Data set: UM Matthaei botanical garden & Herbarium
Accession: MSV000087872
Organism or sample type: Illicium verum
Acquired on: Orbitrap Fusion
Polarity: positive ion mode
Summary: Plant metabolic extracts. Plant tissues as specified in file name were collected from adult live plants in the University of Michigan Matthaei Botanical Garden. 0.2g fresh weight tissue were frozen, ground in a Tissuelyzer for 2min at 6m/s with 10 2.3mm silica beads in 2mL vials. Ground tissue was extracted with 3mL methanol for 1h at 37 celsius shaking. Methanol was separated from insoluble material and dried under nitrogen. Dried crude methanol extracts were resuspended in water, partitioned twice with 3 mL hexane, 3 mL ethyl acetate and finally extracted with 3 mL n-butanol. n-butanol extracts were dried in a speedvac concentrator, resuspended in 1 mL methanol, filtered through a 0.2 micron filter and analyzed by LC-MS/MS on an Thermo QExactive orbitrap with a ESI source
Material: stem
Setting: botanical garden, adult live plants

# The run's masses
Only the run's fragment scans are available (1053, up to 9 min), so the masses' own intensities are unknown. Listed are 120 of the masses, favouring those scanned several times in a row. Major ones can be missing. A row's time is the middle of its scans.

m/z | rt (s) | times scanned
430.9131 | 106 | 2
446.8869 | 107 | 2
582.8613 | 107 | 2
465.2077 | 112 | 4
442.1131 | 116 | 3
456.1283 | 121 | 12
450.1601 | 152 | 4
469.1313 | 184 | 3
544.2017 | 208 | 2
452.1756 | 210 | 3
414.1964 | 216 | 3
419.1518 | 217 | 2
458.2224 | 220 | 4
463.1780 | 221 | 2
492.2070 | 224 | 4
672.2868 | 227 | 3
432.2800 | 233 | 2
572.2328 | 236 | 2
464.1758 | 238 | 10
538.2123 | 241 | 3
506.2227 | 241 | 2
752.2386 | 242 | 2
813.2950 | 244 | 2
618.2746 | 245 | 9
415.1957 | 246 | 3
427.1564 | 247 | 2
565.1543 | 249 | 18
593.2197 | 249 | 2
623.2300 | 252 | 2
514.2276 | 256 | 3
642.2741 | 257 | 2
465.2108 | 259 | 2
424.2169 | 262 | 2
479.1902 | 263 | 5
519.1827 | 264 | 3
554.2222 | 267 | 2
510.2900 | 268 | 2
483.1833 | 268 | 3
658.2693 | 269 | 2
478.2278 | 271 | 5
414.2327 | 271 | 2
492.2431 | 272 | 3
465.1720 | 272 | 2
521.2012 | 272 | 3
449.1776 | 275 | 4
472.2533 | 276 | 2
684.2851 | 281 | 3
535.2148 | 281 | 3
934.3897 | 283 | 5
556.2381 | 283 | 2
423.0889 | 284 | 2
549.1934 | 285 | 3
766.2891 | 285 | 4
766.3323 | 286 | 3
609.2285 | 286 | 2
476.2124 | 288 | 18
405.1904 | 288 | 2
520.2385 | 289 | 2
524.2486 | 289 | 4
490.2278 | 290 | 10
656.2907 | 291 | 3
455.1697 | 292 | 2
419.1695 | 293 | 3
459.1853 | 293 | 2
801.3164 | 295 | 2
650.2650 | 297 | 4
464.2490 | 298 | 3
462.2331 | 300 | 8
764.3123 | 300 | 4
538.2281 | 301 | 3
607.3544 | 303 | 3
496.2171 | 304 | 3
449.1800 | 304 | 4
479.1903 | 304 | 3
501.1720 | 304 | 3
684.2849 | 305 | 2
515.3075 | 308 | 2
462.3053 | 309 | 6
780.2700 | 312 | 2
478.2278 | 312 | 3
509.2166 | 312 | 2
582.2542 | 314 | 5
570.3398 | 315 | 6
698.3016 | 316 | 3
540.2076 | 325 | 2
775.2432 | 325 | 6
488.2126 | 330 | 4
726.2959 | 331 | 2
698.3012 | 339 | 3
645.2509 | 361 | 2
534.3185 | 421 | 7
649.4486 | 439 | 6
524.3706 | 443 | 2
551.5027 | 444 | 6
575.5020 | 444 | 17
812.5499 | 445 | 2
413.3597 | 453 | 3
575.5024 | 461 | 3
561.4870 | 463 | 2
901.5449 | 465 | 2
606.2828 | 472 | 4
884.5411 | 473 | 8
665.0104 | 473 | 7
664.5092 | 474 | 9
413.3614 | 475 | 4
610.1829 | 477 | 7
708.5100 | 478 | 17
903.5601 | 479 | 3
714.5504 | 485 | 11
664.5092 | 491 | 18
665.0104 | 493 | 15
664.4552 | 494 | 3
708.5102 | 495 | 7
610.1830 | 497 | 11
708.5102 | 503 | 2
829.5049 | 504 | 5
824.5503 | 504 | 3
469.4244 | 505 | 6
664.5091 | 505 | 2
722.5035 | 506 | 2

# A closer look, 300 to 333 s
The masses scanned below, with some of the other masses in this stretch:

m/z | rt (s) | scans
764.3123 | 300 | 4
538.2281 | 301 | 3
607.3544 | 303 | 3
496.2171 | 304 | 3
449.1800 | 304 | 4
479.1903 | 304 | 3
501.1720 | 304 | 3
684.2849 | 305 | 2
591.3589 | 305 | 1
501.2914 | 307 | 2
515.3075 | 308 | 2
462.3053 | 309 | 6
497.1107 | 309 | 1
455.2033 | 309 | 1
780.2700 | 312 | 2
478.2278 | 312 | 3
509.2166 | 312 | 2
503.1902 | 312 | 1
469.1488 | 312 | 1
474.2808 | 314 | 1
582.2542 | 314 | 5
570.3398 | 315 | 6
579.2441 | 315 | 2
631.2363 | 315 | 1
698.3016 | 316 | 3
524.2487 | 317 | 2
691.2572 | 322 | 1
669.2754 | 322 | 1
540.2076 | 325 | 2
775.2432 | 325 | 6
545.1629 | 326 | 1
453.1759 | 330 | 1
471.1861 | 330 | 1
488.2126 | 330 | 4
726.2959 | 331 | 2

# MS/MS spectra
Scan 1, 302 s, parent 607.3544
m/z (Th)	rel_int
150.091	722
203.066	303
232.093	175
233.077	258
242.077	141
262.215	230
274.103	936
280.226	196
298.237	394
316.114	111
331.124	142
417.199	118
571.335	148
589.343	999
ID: Neutral losses: H2O to 589.343, 2 H2O to 571.335. By mass alone: 150.091 C9H12NO+. Formula: undetermined. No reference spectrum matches.

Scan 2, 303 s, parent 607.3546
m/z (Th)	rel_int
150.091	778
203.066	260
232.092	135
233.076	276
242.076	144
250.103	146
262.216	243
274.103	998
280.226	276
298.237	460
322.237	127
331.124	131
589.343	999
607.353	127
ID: By mass alone: 150.091 C9H12NO+. Formula: undetermined. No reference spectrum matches.

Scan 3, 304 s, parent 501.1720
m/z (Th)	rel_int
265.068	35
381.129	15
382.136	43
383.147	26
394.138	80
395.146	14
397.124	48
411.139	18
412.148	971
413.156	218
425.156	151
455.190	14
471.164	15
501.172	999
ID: C24H30NaO10+; most likely C24H30O10 as [M+Na]+. No structure assigned.
Peak assignments:
  412.148 C21H25NaO7+•
  413.156 C21H26NaO7+ (loss of C3H4O3)
  425.156 C22H26NaO7+ (loss of C2H4O3)
  501.172 C24H30NaO10+ (precursor)
Structure candidates for C24H30O10 [M+Na]+, most likely first:
  COc1cc(C2Oc3c(OC)cc(CCCO)cc3C2CO)cc(OC)c1OC(CO)C(=O)O (in silico): 17%
  something else: 83%

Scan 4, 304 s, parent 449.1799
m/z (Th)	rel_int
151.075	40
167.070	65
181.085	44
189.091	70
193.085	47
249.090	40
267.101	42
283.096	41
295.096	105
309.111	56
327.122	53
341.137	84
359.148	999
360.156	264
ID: C23H29O9+; most likely C23H28O9 as [M+H]+. No structure assigned.
Peak assignments:
  151.075 C9H11O2+
  167.070 C9H11O3+
  181.085 C10H13O3+
  189.091 C12H13O2+
  193.085 C11H13O3+
  267.101 C17H15O3+ (loss of C6H14O6)
  283.096 C17H15O4+ (loss of C6H14O5)
  327.122 C19H19O5+ (loss of C4H10O4)
  341.137 C20H21O5+ (loss of C3H8O4)
  359.148 C20H23O6+ (loss of C3H6O3)
  360.156 C20H24O6+•

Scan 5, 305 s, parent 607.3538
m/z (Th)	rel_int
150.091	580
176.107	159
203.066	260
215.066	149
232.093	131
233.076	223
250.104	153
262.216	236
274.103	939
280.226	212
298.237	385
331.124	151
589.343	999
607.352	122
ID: Neutral losses: H2O to 589.343. By mass alone: 150.091 C9H12NO+. Formula: undetermined. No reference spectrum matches.

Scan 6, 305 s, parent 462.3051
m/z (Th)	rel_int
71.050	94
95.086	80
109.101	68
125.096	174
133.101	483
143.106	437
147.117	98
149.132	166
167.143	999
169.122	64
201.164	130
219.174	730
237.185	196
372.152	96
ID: C23H44NO8+; most likely C23H40O8 as [M+NH4]+. No structure assigned.
Peak assignments:
  71.050 C4H7O+
  95.086 C7H11+
  109.101 C8H13+
  125.096 C8H13O+
  133.101 C10H13+
  143.106 C8H15O2+
  147.117 C11H15+
  149.132 C11H17+
  167.143 C11H19O+
  169.122 C10H17O2+
  201.164 C15H21+
  219.174 C15H23O+
  237.185 C15H25O2+

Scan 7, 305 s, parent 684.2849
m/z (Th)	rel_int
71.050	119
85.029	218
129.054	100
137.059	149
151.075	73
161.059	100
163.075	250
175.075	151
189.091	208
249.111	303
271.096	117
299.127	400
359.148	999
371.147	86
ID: C32H46NO15+; most likely C32H42O15 as [M+NH4]+. No structure assigned.
Peak assignments:
  71.050 C4H7O+
  85.029 C4H5O2+
  129.054 C6H9O3+
  137.059 C8H9O2+
  151.075 C9H11O2+
  161.059 C10H9O2+
  163.075 C10H11O2+
  175.075 C11H11O2+
  189.091 C12H13O2+
  249.111 C14H17O4+
  271.096 C16H15O4+
  299.127 C18H19O4+
  359.148 C20H23O6+

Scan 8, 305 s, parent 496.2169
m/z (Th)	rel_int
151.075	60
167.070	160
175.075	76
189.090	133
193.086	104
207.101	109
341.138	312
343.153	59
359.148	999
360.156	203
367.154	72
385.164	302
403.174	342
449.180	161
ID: Elutes with scan 3, and together they fit one molecule, C24H30O10, as [M+Na]+ there and [M+NH4]+ here. So this ion is probably C24H34NO10+.
Peak assignments:
  151.075 C9H11O2+
  167.070 C9H11O3+
  175.075 C11H11O2+
  189.090 C12H13O2+
  193.086 C11H13O3+
  207.101 C12H15O3+
  343.153 C20H23O5+ (loss of C4H11NO5)
  359.148 C20H23O6+ (loss of C4H11NO4)
  360.156 C20H24O6+•
  367.154 C22H23O5+
  385.164 C22H25O6+
  403.174 C22H27O7+ (loss of C2H7NO3)
  449.180 C23H29O9+ (loss of CH5NO)

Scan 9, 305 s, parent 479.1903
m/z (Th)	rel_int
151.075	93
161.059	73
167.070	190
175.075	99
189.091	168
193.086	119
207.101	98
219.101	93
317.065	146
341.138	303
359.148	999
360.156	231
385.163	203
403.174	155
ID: Comes out with scan 3, and the two masses fit one molecule, C24H30O10, as [M+Na]+ there and [M+H]+ here. The ion is then C24H31O10+.
Peak assignments:
  151.075 C9H11O2+
  161.059 C10H9O2+
  167.070 C9H11O3+
  175.075 C11H11O2+
  189.091 C12H13O2+
  193.086 C11H13O3+
  207.101 C12H15O3+
  219.101 C13H15O3+
  317.065 C16H13O7+ (loss of C8H18O3)
  341.138 C20H21O5+ (loss of C4H10O5)
  359.148 C20H23O6+ (loss of C4H8O4)
  360.156 C20H24O6+•
  385.163 C22H25O6+ (loss of C2H6O4)
  403.174 C22H27O7+ (loss of C2H4O3)

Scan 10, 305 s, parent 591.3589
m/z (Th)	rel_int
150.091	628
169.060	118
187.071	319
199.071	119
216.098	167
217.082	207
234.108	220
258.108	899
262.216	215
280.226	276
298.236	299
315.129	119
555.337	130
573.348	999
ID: Neutral losses: H2O to 573.348, 2 H2O to 555.337. By mass alone: 169.060 C7H9N2O3+, 150.091 C9H12NO+. Candidate ion formulas, none certain: C27H51N4O10+ 0.33. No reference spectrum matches.

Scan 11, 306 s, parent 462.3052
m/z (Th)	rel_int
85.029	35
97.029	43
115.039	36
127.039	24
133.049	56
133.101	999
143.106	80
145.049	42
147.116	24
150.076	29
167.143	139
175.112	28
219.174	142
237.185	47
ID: Best ion formula, uncertain: C23H44NO8+.
Peak assignments:
  97.029 C5H5O2+
  133.049 C5H9O4+
  133.101 C10H13+
  143.106 C8H15O2+
  145.049 C6H9O4+
  167.143 C11H19O+
  219.174 C15H23O+
  237.185 C15H25O2+

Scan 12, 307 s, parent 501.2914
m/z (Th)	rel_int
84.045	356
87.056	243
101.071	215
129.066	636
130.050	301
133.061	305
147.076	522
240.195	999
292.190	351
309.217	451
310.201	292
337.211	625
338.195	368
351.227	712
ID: C23H41N4O8+; most likely C23H40N4O8 as [M+H]+. No structure assigned.
Peak assignments:
  84.045 C4H6NO+
  87.056 C3H7N2O+
  101.071 C4H9N2O+
  129.066 C5H9N2O2+
  130.050 C5H8NO3+
  133.061 C4H9N2O3+
  147.076 C5H11N2O3+
  240.195 C14H26NO2+
  292.190 C17H26NO3+
  309.217 C17H29N2O3+ (loss of C6H12N2O5)
  310.201 C17H28NO4+ (loss of C6H13N3O4)
  337.211 C18H29N2O4+ (loss of C5H12N2O4)
  338.195 C18H28NO5+ (loss of C5H13N3O3)
  351.227 C19H31N2O4+ (loss of C4H10N2O4)

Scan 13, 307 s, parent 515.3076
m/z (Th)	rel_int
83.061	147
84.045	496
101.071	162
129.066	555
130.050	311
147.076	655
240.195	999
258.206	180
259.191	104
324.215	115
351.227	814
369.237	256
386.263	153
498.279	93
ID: C24H43N4O8+; most likely C24H42N4O8 as [M+H]+. No structure assigned.
Peak assignments:
  83.061 C4H7N2+
  84.045 C4H6NO+
  101.071 C4H9N2O+
  129.066 C5H9N2O2+
  130.050 C5H8NO3+
  147.076 C5H11N2O3+
  240.195 C14H26NO2+
  258.206 C14H28NO3+
  259.191 C15H23N4+
  324.215 C16H28N4O3+•
  351.227 C19H31N2O4+ (loss of C5H12N2O4)
  369.237 C19H33N2O5+ (loss of C5H10N2O3)
Structure candidates for C24H42N4O8 [M+H]+, most likely first:
  NC(=O)CCC(NC(=O)CCCCCCCCCCCCC(=O)NC(CCC(N)=O)C(=O)O)C(=O)O (in silico): 20%
  something else: 80%

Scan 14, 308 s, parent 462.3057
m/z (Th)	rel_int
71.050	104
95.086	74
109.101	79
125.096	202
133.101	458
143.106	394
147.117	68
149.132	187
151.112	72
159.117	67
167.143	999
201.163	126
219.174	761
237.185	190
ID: C23H44NO8+; most likely C23H40O8 as [M+NH4]+. No structure assigned.
Peak assignments:
  71.050 C4H7O+
  95.086 C7H11+
  109.101 C8H13+
  125.096 C8H13O+
  133.101 C10H13+
  143.106 C8H15O2+
  147.117 C11H15+
  149.132 C11H17+
  151.112 C10H15O+
  159.117 C12H15+
  167.143 C11H19O+
  201.163 C15H21+
  219.174 C15H23O+
  237.185 C15H25O2+

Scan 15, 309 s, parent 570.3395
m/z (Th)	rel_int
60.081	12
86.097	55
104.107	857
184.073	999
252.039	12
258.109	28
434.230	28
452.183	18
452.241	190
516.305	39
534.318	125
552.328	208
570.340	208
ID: A weak lead: LPC 18:1;O3, C26H52NO10P, [M+H]+.
Peak assignments:
  86.097 C5H12N+
  104.107 C5H14NO+
  184.073 C5H15NO4P+
  452.241 C20H39NO8P+ (loss of C6H14O2)
  534.318 C26H49NO8P+ (loss of 2 H2O)
  552.328 C26H51NO9P+ (loss of H2O)
  570.340 C26H53NO10P+ (precursor)

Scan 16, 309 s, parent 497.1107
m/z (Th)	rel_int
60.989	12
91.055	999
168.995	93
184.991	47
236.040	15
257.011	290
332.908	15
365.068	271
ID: Neutral losses: C5H8O4 to 365.068. By mass alone: 91.055 C7H7+. Formula: undetermined. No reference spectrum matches.

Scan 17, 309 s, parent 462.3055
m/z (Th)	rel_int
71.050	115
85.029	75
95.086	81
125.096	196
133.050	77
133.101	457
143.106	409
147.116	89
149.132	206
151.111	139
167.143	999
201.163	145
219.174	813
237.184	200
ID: C23H44NO8+; most likely C23H40O8 as [M+NH4]+. No structure assigned.
Peak assignments:
  71.050 C4H7O+
  85.029 C4H5O2+
  95.086 C7H11+
  125.096 C8H13O+
  133.050 C5H9O4+
  133.101 C10H13+
  143.106 C8H15O2+
  147.116 C11H15+
  149.132 C11H17+
  151.111 C10H15O+
  167.143 C11H19O+
  201.163 C15H21+
  219.174 C15H23O+
  237.184 C15H25O2+

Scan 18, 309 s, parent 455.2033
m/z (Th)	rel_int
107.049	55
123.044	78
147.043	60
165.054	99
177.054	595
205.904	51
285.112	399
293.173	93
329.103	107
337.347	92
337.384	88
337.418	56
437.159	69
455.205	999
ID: Best ion formula, uncertain: C24H32NaO7+.
Peak assignments:
  107.049 C7H7O+
  123.044 C7H7O2+
  147.043 C9H7O2+
  165.054 C9H9O3+
  177.054 C10H9O3+
  285.112 C17H17O4+ (loss of C7H15NaO3)
  293.173 C15H26NaO4+ (loss of C9H6O3)
  455.205 C24H32NaO7+ (precursor)

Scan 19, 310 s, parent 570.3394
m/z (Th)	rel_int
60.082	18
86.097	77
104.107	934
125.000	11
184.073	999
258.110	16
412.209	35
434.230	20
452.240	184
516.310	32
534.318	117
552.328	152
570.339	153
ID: A weak lead: LPC 18:1;O3, C26H52NO10P, [M+H]+.
Peak assignments:
  86.097 C5H12N+
  104.107 C5H14NO+
  184.073 C5H15NO4P+
  452.240 C20H39NO8P+ (loss of C6H14O2)
  534.318 C26H49NO8P+ (loss of 2 H2O)
  552.328 C26H51NO9P+ (loss of H2O)
  570.339 C26H53NO10P+ (precursor)

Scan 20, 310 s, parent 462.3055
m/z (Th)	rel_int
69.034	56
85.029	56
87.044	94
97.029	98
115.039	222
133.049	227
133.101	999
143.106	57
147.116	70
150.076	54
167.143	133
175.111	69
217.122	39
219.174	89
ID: Best ion formula, uncertain: C23H44NO8+.
Peak assignments:
  69.034 C4H5O+
  85.029 C4H5O2+
  87.044 C4H7O2+
  97.029 C5H5O2+
  115.039 C5H7O3+
  133.049 C5H9O4+
  133.101 C10H13+
  143.106 C8H15O2+
  147.116 C11H15+
  150.076 C5H12NO4+
  167.143 C11H19O+
  175.111 C12H15O+
  219.174 C15H23O+

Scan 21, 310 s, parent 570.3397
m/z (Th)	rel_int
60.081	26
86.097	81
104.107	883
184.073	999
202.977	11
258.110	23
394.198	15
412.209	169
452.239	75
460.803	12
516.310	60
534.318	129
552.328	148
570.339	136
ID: A weak lead: LPC 18:1;O3, C26H52NO10P, [M+H]+.
Peak assignments:
  86.097 C5H12N+
  104.107 C5H14NO+
  184.073 C5H15NO4P+
  412.209 C17H35NO8P+ (loss of C9H18O2)
  452.239 C20H39NO8P+ (loss of C6H14O2)
  534.318 C26H49NO8P+ (loss of 2 H2O)
  552.328 C26H51NO9P+ (loss of H2O)
  570.339 C26H53NO10P+ (precursor)

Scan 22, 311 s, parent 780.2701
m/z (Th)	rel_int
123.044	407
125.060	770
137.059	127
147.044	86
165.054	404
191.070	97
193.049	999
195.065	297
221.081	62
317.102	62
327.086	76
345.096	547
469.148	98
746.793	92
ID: C36H46NO18+; most likely C36H42O18 as [M+NH4]+. No structure assigned.
Peak assignments:
  123.044 C7H7O2+
  125.060 C7H9O2+
  137.059 C8H9O2+
  147.044 C9H7O2+
  165.054 C9H9O3+
  191.070 C11H11O3+
  193.049 C10H9O4+
  195.065 C10H11O4+
  221.081 C12H13O4+
  317.102 C17H17O6+
  327.086 C18H15O6+
  345.096 C18H17O7+
  469.148 C25H25O9+

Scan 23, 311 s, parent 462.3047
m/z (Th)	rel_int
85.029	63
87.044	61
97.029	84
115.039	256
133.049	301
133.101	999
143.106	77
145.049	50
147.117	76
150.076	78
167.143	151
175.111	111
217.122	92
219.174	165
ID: Best ion formula, uncertain: C23H44NO8+.
Peak assignments:
  85.029 C4H5O2+
  87.044 C4H7O2+
  97.029 C5H5O2+
  115.039 C5H7O3+
  133.049 C5H9O4+
  133.101 C10H13+
  143.106 C8H15O2+
  145.049 C6H9O4+
  147.117 C11H15+
  150.076 C5H12NO4+
  167.143 C11H19O+
  175.111 C12H15O+
  217.122 C14H17O2+
  219.174 C15H23O+

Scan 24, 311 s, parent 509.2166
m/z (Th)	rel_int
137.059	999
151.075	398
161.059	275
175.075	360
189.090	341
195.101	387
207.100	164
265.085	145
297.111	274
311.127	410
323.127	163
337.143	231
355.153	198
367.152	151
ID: C29H33O8+; most likely C29H32O8 as [M+H]+. No structure assigned.
Peak assignments:
  137.059 C8H9O2+
  151.075 C9H11O2+
  161.059 C10H9O2+
  175.075 C11H11O2+
  189.090 C12H13O2+
  195.101 C11H15O3+
  207.100 C12H15O3+
  265.085 C17H13O3+
  311.127 C19H19O4+ (loss of C10H14O4)
  323.127 C20H19O4+ (loss of C9H14O4)
  337.143 C21H21O4+ (loss of C8H12O4)
  355.153 C21H23O5+ (loss of C8H10O3)

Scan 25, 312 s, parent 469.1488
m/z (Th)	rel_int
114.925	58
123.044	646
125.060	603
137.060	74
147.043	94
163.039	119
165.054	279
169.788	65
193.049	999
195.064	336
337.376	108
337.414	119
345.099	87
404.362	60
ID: Best ion formula, uncertain: C25H25O9+.
Peak assignments:
  123.044 C7H7O2+
  125.060 C7H9O2+
  137.060 C8H9O2+
  147.043 C9H7O2+
  163.039 C9H7O3+
  165.054 C9H9O3+
  193.049 C10H9O4+
  195.064 C10H11O4+

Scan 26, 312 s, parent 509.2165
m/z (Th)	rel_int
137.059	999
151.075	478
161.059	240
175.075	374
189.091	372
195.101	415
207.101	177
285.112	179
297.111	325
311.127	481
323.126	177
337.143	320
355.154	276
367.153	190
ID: C29H33O8+; most likely C29H32O8 as [M+H]+. No structure assigned.
Peak assignments:
  137.059 C8H9O2+
  151.075 C9H11O2+
  161.059 C10H9O2+
  175.075 C11H11O2+
  189.091 C12H13O2+
  195.101 C11H15O3+
  207.101 C12H15O3+
  285.112 C17H17O4+
  297.111 C18H17O4+
  311.127 C19H19O4+ (loss of C10H14O4)
  337.143 C21H21O4+ (loss of C8H12O4)
  355.154 C21H23O5+ (loss of C8H10O3)

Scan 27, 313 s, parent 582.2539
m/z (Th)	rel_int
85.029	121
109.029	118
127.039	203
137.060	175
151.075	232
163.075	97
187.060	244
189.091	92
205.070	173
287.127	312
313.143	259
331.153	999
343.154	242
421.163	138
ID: C28H40NO12+; most likely C28H36O12 as [M+NH4]+. No structure assigned.
Peak assignments:
  85.029 C4H5O2+
  109.029 C6H5O2+
  127.039 C6H7O3+
  137.060 C8H9O2+
  151.075 C9H11O2+
  163.075 C10H11O2+
  187.060 C8H11O5+
  189.091 C12H13O2+
  205.070 C8H13O6+
  287.127 C17H19O4+
  313.143 C19H21O4+
  331.153 C19H23O5+
  343.154 C20H23O5+
  421.163 C25H25O6+
Structure candidates for C28H36O12 [M+NH4]+, most likely first:
  COc1cc(C2Oc3c(OC)cc(CCCO)cc3C2COC2OC(COC(C)=O)C(O)C(O)C2O)ccc1O (in silico): 15%
  something else: 85%

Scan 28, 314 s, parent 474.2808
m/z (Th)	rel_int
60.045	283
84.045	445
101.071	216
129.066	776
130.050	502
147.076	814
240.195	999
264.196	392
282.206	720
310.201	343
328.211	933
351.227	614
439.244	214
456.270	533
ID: C22H40N3O8+; most likely C22H39N3O8 as [M+H]+. No structure assigned.
Peak assignments:
  60.045 C2H6NO+
  84.045 C4H6NO+
  101.071 C4H9N2O+
  129.066 C5H9N2O2+
  130.050 C5H8NO3+
  147.076 C5H11N2O3+
  240.195 C14H26NO2+
  264.196 C16H26NO2+
  282.206 C16H28NO3+ (loss of C6H12N2O5)
  310.201 C17H28NO4+ (loss of C5H12N2O4)
  328.211 C17H30NO5+ (loss of C5H10N2O3)
  351.227 C19H31N2O4+ (loss of C3H9NO4)
  439.244 C22H35N2O7+ (loss of H2O + NH3)
  456.270 C22H38N3O7+ (loss of H2O)

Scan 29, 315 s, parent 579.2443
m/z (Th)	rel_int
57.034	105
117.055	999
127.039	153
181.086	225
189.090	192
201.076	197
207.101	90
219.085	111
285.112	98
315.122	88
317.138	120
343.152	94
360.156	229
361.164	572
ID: Best ion formula, uncertain: C29H39O12+.
Peak assignments:
  57.034 C3H5O+
  117.055 C5H9O3+
  127.039 C6H7O3+
  181.086 C10H13O3+
  189.090 C12H13O2+
  201.076 C9H13O5+
  207.101 C12H15O3+
  219.085 C9H15O6+
  285.112 C17H17O4+
  315.122 C18H19O5+
  317.138 C18H21O5+
  360.156 C20H24O6+•
  361.164 C20H25O6+

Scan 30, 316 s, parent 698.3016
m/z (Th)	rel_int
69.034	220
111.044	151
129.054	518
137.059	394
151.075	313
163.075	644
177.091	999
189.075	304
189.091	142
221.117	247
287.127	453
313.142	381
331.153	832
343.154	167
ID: C33H48NO15+; most likely C33H44O15 as [M+NH4]+. No structure assigned.
Peak assignments:
  69.034 C4H5O+
  111.044 C6H7O2+
  129.054 C6H9O3+
  137.059 C8H9O2+
  151.075 C9H11O2+
  163.075 C10H11O2+
  177.091 C11H13O2+
  189.075 C8H13O5+
  189.091 C12H13O2+
  221.117 C13H17O3+
  287.127 C17H19O4+
  313.142 C19H21O4+
  331.153 C19H23O5+
  343.154 C20H23O5+

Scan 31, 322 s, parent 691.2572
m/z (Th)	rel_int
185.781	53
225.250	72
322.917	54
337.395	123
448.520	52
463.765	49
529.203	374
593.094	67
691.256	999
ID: Best ion formula, uncertain: C34H43O15+. This scan alone may not settle the call.

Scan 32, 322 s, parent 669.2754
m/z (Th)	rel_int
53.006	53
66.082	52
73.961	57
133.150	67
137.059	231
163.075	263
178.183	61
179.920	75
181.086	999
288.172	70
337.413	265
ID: Candidate ion formulas, none certain: C32H45O15+ 0.22. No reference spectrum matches.

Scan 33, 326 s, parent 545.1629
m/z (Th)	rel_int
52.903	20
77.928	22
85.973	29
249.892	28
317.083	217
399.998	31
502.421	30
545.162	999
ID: C25H30NaO12+; most likely C25H30O12 as [M+Na]+. No structure assigned. This scan alone may not settle the call.
Peak assignments:
  317.083 C11H18NaO9+
  545.162 C25H30NaO12+ (precursor)

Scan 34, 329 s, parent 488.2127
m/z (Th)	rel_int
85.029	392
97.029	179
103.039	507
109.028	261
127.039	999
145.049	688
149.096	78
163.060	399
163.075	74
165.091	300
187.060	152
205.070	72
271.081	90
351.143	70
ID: C22H34NO11+; most likely C22H30O11 as [M+NH4]+. No structure assigned. Class: Saccharolipids.
Peak assignments:
  85.029 C4H5O2+
  97.029 C5H5O2+
  103.039 C4H7O3+
  109.028 C6H5O2+
  127.039 C6H7O3+
  145.049 C6H9O4+
  149.096 C10H13O+
  163.060 C6H11O5+
  163.075 C10H11O2+
  165.091 C10H13O2+
  187.060 C8H11O5+
  205.070 C8H13O6+
  271.081 C12H15O7+
  351.143 C18H23O7+ (loss of C4H11NO4)
Structure candidates for C22H30O11 [M+NH4]+, most likely first:
  C=CCc1ccc(OC2OC(COC(=O)CC(C)(O)CC(=O)O)C(O)C(O)C2O)c(OC)c1 (in silico): 15%
  something else: 85%

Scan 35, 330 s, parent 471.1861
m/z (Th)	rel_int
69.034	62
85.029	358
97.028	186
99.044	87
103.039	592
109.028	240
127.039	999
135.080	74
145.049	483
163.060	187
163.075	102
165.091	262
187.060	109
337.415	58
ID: Comes out with scan 34, and together they fit one molecule, C22H30O11, as [M+NH4]+ there and [M+H]+ here. That would make the ion C22H31O11+.
Peak assignments:
  69.034 C4H5O+
  85.029 C4H5O2+
  97.028 C5H5O2+
  99.044 C5H7O2+
  103.039 C4H7O3+
  109.028 C6H5O2+
  127.039 C6H7O3+
  135.080 C9H11O+
  145.049 C6H9O4+
  163.060 C6H11O5+
  163.075 C10H11O2+
  165.091 C10H13O2+
  187.060 C8H11O5+

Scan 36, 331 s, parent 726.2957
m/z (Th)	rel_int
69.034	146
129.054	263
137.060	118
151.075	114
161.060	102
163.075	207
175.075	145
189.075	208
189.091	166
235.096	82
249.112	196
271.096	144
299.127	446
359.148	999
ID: C34H48NO16+; most likely C34H44O16 as [M+NH4]+. No structure assigned.
Peak assignments:
  69.034 C4H5O+
  129.054 C6H9O3+
  137.060 C8H9O2+
  151.075 C9H11O2+
  161.060 C10H9O2+
  163.075 C10H11O2+
  175.075 C11H11O2+
  189.075 C8H13O5+
  189.091 C12H13O2+
  235.096 C13H15O4+
  249.112 C14H17O4+
  271.096 C16H15O4+
  299.127 C18H19O4+
  359.148 C20H23O6+

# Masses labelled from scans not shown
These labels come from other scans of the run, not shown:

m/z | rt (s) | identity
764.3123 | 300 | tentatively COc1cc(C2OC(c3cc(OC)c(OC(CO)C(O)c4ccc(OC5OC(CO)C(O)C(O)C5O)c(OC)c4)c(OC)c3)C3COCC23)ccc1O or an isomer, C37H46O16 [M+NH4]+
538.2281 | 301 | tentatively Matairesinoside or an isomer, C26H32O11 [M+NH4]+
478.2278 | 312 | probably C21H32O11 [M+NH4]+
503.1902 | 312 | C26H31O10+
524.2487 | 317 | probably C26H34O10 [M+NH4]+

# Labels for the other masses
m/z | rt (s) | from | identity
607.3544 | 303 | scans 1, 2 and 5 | unlabelled
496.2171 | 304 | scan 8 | probably C24H30O10 [M+NH4]+
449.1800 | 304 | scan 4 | probably C23H28O9 [M+H]+
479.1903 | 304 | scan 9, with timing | probably [M+H]+ of the molecule that gives 496.2171 (C24H30O10)
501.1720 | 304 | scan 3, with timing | probably [M+Na]+ of the molecule that gives 496.2171 (C24H30O10)
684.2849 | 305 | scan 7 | probably C32H42O15 [M+NH4]+
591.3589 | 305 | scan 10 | unlabelled
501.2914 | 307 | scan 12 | probably C23H40N4O8 [M+H]+
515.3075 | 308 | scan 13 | probably C24H42N4O8 [M+H]+
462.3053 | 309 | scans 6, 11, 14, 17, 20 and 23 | probably C23H40O8 [M+NH4]+
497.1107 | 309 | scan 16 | unlabelled
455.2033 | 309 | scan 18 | tentatively C24H32NaO7+
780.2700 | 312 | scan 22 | probably C36H42O18 [M+NH4]+
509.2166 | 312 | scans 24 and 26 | probably C29H32O8 [M+H]+
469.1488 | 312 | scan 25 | tentatively C25H25O9+
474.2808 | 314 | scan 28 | probably C22H39N3O8 [M+H]+
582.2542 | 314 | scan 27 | probably C28H36O12 [M+NH4]+
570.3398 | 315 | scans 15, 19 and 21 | tentatively LPC 18:1;O3, C26H52NO10P [M+H]+
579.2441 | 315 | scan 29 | tentatively C29H39O12+
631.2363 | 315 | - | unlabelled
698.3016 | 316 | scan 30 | probably C33H44O15 [M+NH4]+
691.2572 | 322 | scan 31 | tentatively C34H43O15+
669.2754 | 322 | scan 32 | unlabelled
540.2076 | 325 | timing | probably [M+NH4]+ of the molecule that gives 545.1629 (C25H30O12)
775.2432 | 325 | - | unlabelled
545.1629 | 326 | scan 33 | probably C25H30O12 [M+Na]+
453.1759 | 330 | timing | probably [M+H-H2O]+ of the molecule that gives 488.2126 (C22H30O11)
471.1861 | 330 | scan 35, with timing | probably [M+H]+ of the molecule that gives 488.2126 (C22H30O11)
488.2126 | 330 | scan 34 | probably C22H30O11 [M+NH4]+
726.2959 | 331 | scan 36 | probably C34H44O16 [M+NH4]+

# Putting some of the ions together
- At 304 s, 3 masses probably come from one molecule, C24H30O10: 496.2171 [M+NH4]+, 479.1903 [M+H]+ and 501.1720 [M+Na]+.
- At 326 s, 2 masses probably come from one molecule, C25H30O12: 545.1629 [M+Na]+ and 540.2076 [M+NH4]+.
- At 330 s, 3 masses probably come from one molecule, C22H30O11: 488.2126 [M+NH4]+, 471.1861 [M+H]+ and 453.1759 [M+H-H2O]+.